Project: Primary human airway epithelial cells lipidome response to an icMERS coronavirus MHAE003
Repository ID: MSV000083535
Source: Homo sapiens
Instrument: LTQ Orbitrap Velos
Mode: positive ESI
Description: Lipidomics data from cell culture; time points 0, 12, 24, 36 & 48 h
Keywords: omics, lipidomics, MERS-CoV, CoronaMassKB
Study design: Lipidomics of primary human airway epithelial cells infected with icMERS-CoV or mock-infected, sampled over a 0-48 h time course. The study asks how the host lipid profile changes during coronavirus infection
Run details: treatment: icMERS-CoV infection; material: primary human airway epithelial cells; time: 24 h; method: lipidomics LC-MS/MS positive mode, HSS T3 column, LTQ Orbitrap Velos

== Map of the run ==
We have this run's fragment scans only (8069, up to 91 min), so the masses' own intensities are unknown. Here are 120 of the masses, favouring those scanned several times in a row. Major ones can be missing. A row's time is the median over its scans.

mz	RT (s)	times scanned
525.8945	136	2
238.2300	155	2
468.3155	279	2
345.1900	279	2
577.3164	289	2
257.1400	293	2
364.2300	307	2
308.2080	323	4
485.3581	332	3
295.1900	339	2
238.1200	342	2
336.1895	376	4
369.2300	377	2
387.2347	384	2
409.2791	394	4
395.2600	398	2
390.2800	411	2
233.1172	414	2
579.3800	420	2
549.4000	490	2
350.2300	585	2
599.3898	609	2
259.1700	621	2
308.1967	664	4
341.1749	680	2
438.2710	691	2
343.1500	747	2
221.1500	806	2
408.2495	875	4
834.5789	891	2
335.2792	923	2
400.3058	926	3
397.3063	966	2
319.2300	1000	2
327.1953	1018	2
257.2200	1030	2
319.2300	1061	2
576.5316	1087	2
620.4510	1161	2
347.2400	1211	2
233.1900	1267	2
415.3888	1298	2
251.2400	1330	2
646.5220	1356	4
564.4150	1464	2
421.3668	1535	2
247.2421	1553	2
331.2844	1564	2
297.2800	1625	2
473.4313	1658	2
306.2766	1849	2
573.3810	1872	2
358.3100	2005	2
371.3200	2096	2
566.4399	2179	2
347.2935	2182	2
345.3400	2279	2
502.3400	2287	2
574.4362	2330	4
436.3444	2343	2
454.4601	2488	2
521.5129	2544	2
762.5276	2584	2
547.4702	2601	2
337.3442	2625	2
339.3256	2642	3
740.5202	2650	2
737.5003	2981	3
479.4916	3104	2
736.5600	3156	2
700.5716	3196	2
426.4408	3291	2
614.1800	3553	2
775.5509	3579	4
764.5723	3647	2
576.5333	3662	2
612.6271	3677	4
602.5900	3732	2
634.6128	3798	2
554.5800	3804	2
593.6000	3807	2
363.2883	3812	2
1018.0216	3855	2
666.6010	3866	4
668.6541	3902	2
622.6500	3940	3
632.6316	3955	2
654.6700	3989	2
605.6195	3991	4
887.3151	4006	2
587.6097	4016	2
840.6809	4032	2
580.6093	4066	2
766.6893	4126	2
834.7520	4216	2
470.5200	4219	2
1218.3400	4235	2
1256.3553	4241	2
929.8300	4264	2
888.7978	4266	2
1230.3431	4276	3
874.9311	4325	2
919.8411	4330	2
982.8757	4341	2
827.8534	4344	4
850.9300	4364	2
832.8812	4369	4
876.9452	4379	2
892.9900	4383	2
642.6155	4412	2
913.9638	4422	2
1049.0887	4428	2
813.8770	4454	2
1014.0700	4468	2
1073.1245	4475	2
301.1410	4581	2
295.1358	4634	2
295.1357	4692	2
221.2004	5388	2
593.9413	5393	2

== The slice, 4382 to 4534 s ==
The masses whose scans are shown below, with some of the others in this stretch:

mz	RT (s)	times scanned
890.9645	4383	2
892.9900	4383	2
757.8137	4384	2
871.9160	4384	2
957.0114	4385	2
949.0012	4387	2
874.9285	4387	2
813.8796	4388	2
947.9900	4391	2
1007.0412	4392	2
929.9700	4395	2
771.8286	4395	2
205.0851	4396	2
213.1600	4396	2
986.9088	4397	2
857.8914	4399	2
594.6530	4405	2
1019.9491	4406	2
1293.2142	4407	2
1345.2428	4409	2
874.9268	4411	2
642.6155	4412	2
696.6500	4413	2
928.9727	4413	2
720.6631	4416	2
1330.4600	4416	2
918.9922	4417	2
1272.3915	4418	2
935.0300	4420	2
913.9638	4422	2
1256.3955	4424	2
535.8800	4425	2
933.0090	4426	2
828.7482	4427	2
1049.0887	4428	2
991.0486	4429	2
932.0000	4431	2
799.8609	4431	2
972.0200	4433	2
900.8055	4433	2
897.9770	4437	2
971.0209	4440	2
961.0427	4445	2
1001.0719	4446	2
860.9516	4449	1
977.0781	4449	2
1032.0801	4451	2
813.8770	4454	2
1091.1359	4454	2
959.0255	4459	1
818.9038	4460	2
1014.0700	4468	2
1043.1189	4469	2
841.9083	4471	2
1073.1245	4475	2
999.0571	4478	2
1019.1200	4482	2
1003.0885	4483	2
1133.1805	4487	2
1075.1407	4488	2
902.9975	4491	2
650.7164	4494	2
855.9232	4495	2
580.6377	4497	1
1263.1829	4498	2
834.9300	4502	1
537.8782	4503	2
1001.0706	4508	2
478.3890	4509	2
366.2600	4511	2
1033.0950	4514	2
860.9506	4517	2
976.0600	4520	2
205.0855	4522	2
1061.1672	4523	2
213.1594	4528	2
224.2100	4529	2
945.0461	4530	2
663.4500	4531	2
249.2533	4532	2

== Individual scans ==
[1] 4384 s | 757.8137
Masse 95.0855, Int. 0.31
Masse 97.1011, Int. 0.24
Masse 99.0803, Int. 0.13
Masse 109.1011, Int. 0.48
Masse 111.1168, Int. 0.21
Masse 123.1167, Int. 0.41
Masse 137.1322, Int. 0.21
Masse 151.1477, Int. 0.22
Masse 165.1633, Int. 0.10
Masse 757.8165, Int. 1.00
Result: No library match. Tentative formulas, best first: C53H105O+, score 0.59. The first would be C53H104O as [M+H]+. If C53H105O+: fragment formulas: 165.1633 C12H21+, 151.1477 C11H19+, 137.1322 C10H17+, 123.1167 C9H15+, 111.1168 C8H15+, 109.1011 C8H13+, 99.0803 C6H11O+, 97.1011 C7H13+, 95.0855 C7H11+.

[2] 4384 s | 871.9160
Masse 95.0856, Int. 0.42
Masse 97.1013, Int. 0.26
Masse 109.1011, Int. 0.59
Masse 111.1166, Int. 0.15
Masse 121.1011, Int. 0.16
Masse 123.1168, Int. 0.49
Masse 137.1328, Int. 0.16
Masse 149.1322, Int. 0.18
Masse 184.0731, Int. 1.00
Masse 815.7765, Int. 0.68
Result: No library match. No confident formula. Low-mass fragments fit 149.1322 C11H17+, 137.1328 C10H17+, 123.1168 C9H15+, 121.1011 C9H13+, 111.1166 C8H15+, 109.1011 C8H13+, 97.1013 C7H13+, 95.0856 C7H11+.

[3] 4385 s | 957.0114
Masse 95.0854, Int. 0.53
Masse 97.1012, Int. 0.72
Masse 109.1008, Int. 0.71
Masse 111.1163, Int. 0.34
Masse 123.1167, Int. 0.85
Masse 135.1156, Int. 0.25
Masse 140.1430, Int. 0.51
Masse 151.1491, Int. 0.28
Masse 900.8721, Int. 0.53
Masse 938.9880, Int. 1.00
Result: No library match. No confident formula. Low-mass fragments fit 151.1491 C11H19+, 140.1430 C9H18N+, 123.1167 C9H15+, 111.1163 C8H15+, 109.1008 C8H13+, 97.1012 C7H13+, 95.0854 C7H11+.

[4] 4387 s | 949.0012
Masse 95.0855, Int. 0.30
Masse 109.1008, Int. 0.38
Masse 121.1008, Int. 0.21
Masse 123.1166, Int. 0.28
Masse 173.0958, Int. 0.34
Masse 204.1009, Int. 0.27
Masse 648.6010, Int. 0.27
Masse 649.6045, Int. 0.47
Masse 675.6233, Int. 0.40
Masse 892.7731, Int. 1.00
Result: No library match. No confident formula. Low-mass fragments fit 123.1166 C9H15+, 121.1008 C9H13+, 109.1008 C8H13+, 95.0855 C7H11+.

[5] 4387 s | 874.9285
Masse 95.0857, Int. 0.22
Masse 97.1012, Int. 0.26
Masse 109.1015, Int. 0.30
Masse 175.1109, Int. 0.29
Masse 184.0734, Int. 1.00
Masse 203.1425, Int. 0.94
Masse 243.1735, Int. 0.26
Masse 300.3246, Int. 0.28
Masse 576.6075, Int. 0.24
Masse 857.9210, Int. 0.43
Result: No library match. No confident formula. Low-mass fragments fit 109.1015 C8H13+, 97.1012 C7H13+, 95.0857 C7H11+.

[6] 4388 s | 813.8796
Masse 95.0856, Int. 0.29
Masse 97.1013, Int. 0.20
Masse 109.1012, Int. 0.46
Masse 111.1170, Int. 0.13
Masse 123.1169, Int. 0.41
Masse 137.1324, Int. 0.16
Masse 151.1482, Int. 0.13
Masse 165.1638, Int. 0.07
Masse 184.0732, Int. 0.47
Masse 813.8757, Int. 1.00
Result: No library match. No confident formula. Low-mass fragments fit 165.1638 C12H21+, 151.1482 C11H19+, 137.1324 C10H17+, 123.1169 C9H15+, 111.1170 C8H15+, 109.1012 C8H13+, 97.1013 C7H13+, 95.0856 C7H11+.

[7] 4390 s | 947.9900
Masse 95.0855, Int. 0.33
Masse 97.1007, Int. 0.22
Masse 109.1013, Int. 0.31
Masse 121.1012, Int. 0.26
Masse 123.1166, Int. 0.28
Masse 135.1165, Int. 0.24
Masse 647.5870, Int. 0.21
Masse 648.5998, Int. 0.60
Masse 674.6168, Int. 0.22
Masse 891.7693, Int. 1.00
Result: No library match. No confident formula. Low-mass fragments fit 135.1165 C10H15+, 123.1166 C9H15+, 121.1012 C9H13+, 109.1013 C8H13+, 97.1007 C7H13+, 95.0855 C7H11+.

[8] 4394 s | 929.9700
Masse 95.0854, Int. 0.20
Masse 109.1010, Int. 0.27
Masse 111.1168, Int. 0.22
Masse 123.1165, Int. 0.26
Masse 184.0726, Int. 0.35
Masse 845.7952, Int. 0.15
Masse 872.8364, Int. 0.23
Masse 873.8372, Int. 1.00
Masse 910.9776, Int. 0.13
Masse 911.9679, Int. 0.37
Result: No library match. No confident formula. Low-mass fragments fit 123.1165 C9H15+, 111.1168 C8H15+, 109.1010 C8H13+, 95.0854 C7H11+.

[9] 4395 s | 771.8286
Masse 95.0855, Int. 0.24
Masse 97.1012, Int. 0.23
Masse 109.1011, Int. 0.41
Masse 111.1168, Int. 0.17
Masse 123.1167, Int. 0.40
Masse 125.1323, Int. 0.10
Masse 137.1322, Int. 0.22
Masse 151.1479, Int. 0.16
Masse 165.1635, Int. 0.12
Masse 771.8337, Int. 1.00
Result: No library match. No confident formula. Low-mass fragments fit 165.1635 C12H21+, 151.1479 C11H19+, 137.1322 C10H17+, 125.1323 C9H17+, 123.1167 C9H15+, 111.1168 C8H15+, 109.1011 C8H13+, 97.1012 C7H13+, 95.0855 C7H11+.

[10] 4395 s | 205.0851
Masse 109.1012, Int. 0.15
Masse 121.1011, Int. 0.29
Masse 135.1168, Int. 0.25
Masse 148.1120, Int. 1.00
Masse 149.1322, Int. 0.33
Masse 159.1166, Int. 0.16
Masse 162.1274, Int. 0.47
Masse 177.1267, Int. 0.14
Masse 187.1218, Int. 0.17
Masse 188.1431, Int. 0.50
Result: Tentative composition C12H13O3+. This scan alone may not settle the call.

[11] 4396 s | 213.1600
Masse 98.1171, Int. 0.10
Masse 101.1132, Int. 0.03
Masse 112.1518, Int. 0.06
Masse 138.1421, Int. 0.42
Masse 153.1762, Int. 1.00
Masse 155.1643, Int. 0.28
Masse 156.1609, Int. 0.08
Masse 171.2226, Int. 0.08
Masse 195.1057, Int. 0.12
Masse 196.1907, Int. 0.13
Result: Composition C11H21N2O2+; not identified further. This scan alone may not settle the call. Some main peaks are unassigned, so the spectrum may be mixed.

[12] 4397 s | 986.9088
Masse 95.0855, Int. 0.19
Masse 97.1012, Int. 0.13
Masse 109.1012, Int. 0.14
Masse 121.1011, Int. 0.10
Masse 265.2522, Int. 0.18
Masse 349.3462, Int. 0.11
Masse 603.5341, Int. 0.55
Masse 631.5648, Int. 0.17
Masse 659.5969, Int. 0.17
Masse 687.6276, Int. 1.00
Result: Lipid: TG 60:3 (C63H116O6, [M+NH4]+).
Annotated peaks: m/z 687.6276 C45H83O4+ | m/z 659.5969 C43H79O4+ | m/z 631.5648 C41H75O4+ | m/z 603.5341 C39H71O4+ | m/z 349.3462 C24H45O+ | m/z 265.2522 C18H33O+ | m/z 121.1011 C9H13+ | m/z 109.1012 C8H13+ | m/z 97.1012 C7H13+ | m/z 95.0855 C7H11+

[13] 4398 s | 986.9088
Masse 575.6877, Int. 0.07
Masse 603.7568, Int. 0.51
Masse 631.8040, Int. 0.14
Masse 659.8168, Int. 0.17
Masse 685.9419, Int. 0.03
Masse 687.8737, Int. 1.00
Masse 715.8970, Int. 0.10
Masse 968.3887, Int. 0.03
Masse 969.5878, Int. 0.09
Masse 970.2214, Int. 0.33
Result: Tentative composition C63H120NO6+.

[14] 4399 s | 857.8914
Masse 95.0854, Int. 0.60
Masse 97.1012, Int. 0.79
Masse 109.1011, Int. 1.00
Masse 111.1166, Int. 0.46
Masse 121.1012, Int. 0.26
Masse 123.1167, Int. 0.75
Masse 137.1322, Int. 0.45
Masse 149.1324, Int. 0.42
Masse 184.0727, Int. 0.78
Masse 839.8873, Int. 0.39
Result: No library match. No confident formula. Low-mass fragments fit 149.1324 C11H17+, 137.1322 C10H17+, 123.1167 C9H15+, 121.1012 C9H13+, 111.1166 C8H15+, 109.1011 C8H13+, 97.1012 C7H13+, 95.0854 C7H11+.

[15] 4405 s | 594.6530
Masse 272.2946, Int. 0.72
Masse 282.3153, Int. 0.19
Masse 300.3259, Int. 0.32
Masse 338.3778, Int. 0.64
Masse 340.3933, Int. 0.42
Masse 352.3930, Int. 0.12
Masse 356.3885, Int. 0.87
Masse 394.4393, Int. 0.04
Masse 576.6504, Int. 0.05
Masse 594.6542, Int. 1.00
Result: Composition C40H84NO+; not identified further. (p = 0.97). Class: Organonitrogen compounds.
Annotated peaks: m/z 594.6542 C40H84NO+ (precursor) | m/z 394.4393 C27H56N+ | m/z 356.3885 C23H50NO+ | m/z 352.3930 C24H50N+ | m/z 340.3933 C23H50N+ | m/z 338.3778 C23H48N+ | m/z 300.3259 C19H42NO+ | m/z 282.3153 C19H40N+ | m/z 272.2946 C17H38NO+

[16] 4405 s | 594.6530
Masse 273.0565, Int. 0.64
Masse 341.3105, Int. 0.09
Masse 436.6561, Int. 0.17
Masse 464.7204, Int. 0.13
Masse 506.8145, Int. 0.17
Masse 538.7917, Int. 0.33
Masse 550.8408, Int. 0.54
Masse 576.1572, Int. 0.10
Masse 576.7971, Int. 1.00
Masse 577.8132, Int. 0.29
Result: Composition C40H84NO+; not identified further. This scan alone may not settle the call.

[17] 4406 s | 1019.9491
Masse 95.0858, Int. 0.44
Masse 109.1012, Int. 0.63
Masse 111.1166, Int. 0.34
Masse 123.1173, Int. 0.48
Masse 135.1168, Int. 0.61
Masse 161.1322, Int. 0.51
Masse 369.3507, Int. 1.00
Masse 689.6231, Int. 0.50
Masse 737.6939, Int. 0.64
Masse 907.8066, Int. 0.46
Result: Tentative composition C72H123O2+. This scan alone may not settle the call. (p = 0.72).
Possible structures for C72H122O2 [M+H]+ (probability): CC(C)CCCC(C)C1CCC2C3CC=C4CC(CCCCCCCCC=CCCCCCCCC(=O)OC5CCC6(C)C(=CCC7C6CCC6(C)C(C(C)CCCC(C)C)CCC76)C5)CCC4(C)C3CCC12C, p=27% | other, p=73%
Annotated peaks: m/z 737.6939 C54H89+ | m/z 689.6231 C48H81O2+ | m/z 369.3507 C27H45+ | m/z 161.1322 C12H17+ | m/z 135.1168 C10H15+ | m/z 123.1173 C9H15+ | m/z 111.1166 C8H15+ | m/z 109.1012 C8H13+ | m/z 95.0858 C7H11+

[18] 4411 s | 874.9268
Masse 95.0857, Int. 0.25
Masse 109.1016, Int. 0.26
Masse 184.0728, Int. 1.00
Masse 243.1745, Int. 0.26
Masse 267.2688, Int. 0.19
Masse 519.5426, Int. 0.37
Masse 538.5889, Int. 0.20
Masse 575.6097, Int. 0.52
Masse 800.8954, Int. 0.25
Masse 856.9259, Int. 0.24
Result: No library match. No confident formula. Low-mass fragments fit 109.1016 C8H13+, 95.0857 C7H11+.

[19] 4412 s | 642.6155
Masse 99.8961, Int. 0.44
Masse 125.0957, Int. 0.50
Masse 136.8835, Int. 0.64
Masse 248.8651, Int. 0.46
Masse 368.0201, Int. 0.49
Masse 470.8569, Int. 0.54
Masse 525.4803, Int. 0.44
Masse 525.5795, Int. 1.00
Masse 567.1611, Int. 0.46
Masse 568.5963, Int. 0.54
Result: Tentative composition C43H80NO2+.

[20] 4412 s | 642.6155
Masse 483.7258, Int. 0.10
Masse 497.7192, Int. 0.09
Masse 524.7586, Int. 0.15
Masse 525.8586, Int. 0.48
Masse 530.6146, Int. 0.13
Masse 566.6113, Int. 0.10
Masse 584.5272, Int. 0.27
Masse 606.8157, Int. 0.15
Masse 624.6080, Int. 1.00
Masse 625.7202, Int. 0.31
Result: Tentative composition C43H80NO2+.

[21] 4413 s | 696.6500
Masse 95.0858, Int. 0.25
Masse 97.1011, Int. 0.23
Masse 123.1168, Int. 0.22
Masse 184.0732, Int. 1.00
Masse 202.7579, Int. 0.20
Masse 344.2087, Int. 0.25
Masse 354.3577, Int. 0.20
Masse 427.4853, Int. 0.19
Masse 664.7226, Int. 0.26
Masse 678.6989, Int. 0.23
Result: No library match. No confident formula. Low-mass fragments fit 123.1168 C9H15+, 97.1011 C7H13+, 95.0858 C7H11+.

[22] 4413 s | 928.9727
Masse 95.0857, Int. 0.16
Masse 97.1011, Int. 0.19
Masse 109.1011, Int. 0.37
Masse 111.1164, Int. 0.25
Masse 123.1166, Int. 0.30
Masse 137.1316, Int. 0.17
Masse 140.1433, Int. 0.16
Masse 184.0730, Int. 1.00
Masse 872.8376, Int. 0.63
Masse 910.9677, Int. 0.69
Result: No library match. No confident formula. Precursor loses H2O to 910.9677. Low-mass fragments fit 140.1433 C9H18N+, 123.1166 C9H15+, 111.1164 C8H15+, 109.1011 C8H13+, 97.1011 C7H13+, 95.0857 C7H11+.

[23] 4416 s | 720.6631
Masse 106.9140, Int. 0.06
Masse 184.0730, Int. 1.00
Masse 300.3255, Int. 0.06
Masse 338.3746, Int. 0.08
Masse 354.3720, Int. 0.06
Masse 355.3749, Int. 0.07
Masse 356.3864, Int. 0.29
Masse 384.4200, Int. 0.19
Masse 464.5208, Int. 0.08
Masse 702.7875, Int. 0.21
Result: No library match. No confident formula.

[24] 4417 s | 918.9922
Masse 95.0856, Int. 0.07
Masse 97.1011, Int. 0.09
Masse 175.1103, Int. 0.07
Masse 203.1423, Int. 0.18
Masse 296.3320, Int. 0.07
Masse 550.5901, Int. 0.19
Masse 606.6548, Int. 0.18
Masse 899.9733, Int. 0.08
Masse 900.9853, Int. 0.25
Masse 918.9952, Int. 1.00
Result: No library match. No confident formula. Precursor loses H2O to 900.9853. Low-mass fragments fit 97.1011 C7H13+, 95.0856 C7H11+.

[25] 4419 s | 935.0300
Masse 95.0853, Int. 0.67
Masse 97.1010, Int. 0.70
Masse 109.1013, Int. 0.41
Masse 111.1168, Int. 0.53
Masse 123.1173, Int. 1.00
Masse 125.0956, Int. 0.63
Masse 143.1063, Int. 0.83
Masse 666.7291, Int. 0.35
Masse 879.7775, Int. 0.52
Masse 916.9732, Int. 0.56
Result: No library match. No confident formula. Low-mass fragments fit 123.1173 C9H15+, 111.1168 C8H15+, 109.1013 C8H13+, 97.1010 C7H13+, 95.0853 C7H11+.

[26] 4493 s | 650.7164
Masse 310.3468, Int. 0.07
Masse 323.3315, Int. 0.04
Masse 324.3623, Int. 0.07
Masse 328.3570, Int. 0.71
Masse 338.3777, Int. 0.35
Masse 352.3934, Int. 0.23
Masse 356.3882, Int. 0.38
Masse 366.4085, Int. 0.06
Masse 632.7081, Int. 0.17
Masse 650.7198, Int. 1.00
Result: Tentative composition C44H92NO+. (p = 0.68).
Annotated peaks: m/z 650.7198 C44H92NO+ (precursor) | m/z 632.7081 C44H90N+ loss of H2O | m/z 366.4085 C25H52N+ | m/z 356.3882 C23H50NO+ | m/z 352.3934 C24H50N+ | m/z 338.3777 C23H48N+ | m/z 328.3570 C21H46NO+ | m/z 324.3623 C22H46N+ | m/z 323.3315 C22H43O+ | m/z 310.3468 C21H44N+

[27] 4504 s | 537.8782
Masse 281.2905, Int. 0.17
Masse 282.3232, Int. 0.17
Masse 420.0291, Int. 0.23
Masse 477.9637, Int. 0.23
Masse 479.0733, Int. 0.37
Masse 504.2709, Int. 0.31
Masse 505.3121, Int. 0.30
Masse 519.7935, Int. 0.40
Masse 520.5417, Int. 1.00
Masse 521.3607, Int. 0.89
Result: Likely inorganic or metal-containing ion. This scan alone may not settle the call. (p = 0.78)

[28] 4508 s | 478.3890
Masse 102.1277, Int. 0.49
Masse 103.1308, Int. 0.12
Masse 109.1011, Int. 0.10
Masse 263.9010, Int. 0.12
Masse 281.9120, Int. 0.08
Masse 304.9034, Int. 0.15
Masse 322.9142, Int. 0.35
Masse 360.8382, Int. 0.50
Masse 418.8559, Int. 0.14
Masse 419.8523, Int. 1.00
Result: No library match. No confident formula. Low-mass fragments fit 109.1011 C8H13+, 102.1277 C6H16N+.

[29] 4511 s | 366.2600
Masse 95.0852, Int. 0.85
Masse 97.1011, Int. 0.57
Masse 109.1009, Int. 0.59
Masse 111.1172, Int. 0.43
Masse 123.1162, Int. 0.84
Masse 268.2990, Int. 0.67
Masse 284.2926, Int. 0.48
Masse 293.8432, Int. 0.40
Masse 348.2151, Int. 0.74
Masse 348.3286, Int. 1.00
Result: Tentative composition C21H36NO4+. This scan alone may not settle the call.

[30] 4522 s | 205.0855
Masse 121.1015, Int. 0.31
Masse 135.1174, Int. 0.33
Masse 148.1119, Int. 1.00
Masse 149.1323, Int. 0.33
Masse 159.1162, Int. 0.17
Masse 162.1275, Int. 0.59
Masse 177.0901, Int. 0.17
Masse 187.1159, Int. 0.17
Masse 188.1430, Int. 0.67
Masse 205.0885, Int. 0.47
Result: Tentative composition C12H13O3+. This spectrum alone may not be enough to confirm it.

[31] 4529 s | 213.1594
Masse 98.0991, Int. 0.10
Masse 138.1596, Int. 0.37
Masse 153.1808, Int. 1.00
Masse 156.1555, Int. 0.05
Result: Tentative composition C11H21N2O2+. Some main peaks are unassigned, so the spectrum may be mixed.

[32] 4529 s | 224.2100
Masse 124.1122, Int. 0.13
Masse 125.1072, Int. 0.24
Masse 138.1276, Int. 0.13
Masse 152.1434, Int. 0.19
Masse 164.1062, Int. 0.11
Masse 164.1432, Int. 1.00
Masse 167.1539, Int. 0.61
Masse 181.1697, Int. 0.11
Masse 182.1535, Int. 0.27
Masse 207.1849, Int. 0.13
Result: C13H26N3+; most likely C13H25N3 as [M+H]+. No structure assigned. (p = 0.87).
Possible structures for C13H25N3 [M+H]+ (probability): CC(C)C1N2CC3(C)CN1CC(C)(C2)C3N, p=11% | other, p=89%
Annotated peaks: m/z 207.1849 C13H23N2+ loss of NH3 | m/z 181.1697 C11H21N2+ loss of C2H5N | m/z 167.1539 C10H19N2+ loss of C3H7N | m/z 164.1432 C11H18N+ loss of C2H8N2 | m/z 152.1434 C10H18N+ loss of C3H8N2 | m/z 138.1276 C9H16N+ loss of C4H10N2 | m/z 125.1072 C7H13N2+ loss of C6H13N | m/z 124.1122 C8H14N+ loss of C5H12N2

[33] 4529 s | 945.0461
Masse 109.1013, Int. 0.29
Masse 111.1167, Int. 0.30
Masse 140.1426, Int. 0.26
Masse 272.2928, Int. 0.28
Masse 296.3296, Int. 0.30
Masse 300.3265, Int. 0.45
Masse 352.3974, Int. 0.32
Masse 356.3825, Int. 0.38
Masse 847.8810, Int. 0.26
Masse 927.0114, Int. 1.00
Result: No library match. No confident formula. Low-mass fragments fit 140.1426 C9H18N+, 111.1167 C8H15+, 109.1013 C8H13+.

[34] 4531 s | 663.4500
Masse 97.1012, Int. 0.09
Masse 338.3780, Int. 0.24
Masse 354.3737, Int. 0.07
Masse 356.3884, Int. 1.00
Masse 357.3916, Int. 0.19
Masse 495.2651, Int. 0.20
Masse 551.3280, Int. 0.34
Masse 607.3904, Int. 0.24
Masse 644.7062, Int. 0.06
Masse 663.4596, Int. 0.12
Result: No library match. No confident formula. Precursor loses C4H8 to 607.3904. Low-mass fragments fit 97.1012 C7H13+.

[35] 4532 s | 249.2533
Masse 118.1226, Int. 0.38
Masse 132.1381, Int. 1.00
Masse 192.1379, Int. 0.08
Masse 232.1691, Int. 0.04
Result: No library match. No confident formula. Low-mass fragments fit 132.1381 C7H18NO+, 118.1226 C6H16NO+.

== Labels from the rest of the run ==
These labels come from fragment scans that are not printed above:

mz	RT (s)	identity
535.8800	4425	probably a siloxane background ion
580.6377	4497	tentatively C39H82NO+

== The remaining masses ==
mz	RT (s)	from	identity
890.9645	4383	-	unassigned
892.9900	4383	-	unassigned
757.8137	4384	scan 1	unassigned
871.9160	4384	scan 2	unassigned
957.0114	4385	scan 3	unassigned
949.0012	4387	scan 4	unassigned
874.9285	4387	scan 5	unassigned
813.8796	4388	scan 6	unassigned
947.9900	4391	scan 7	unassigned
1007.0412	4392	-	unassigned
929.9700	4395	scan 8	unassigned
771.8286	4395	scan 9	unassigned
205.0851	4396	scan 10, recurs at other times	tentatively C12H13O3+ (perhaps background, or a peak's tail)
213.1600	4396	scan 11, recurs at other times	probably C11H21N2O2+ (the spectrum may be mixed) (perhaps background, or a peak's tail)
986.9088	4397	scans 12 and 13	TG 60:3, C63H116O6 [M+NH4]+
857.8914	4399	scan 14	unassigned
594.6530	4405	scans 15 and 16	C40H84NO+
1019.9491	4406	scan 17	tentatively C72H123O2+
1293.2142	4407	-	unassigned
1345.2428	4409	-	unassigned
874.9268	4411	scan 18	unassigned
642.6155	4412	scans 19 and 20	tentatively C43H80NO2+
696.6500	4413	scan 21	unassigned
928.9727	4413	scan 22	unassigned
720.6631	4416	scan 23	unassigned
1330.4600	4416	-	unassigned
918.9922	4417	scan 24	unassigned
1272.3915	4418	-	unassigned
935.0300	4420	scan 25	unassigned
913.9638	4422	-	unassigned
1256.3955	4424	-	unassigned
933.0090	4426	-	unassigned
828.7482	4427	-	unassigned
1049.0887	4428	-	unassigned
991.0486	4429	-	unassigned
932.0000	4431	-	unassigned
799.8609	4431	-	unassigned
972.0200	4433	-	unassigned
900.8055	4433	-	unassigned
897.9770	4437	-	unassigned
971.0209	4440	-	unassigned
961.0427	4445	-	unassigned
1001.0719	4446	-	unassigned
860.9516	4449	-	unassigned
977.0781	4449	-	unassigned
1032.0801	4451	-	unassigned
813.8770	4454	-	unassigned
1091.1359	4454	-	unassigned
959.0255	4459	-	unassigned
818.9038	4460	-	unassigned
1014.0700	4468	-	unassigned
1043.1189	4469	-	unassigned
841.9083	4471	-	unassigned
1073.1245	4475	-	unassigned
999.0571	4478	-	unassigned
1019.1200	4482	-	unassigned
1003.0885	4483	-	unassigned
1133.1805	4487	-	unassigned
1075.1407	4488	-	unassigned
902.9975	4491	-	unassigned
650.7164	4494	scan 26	tentatively C44H92NO+
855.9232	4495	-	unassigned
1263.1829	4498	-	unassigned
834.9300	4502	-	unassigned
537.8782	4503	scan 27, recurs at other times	probably an inorganic or metal-containing ion (perhaps background, or a peak's tail)
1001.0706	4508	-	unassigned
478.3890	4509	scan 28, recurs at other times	unassigned (perhaps background, or a peak's tail)
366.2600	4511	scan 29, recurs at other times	tentatively C21H36NO4+ (perhaps background, or a peak's tail)
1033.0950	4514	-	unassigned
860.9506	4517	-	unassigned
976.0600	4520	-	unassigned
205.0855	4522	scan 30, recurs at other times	tentatively C12H13O3+ (perhaps background, or a peak's tail)
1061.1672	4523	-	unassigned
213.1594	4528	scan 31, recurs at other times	tentatively C11H21N2O2+ (the spectrum may be mixed) (perhaps background, or a peak's tail)
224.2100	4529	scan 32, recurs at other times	probably C13H25N3 [M+H]+ (perhaps background, or a peak's tail)
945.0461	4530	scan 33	unassigned
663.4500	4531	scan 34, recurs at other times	unassigned (perhaps background, or a peak's tail)
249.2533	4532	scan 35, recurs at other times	unassigned (perhaps background, or a peak's tail)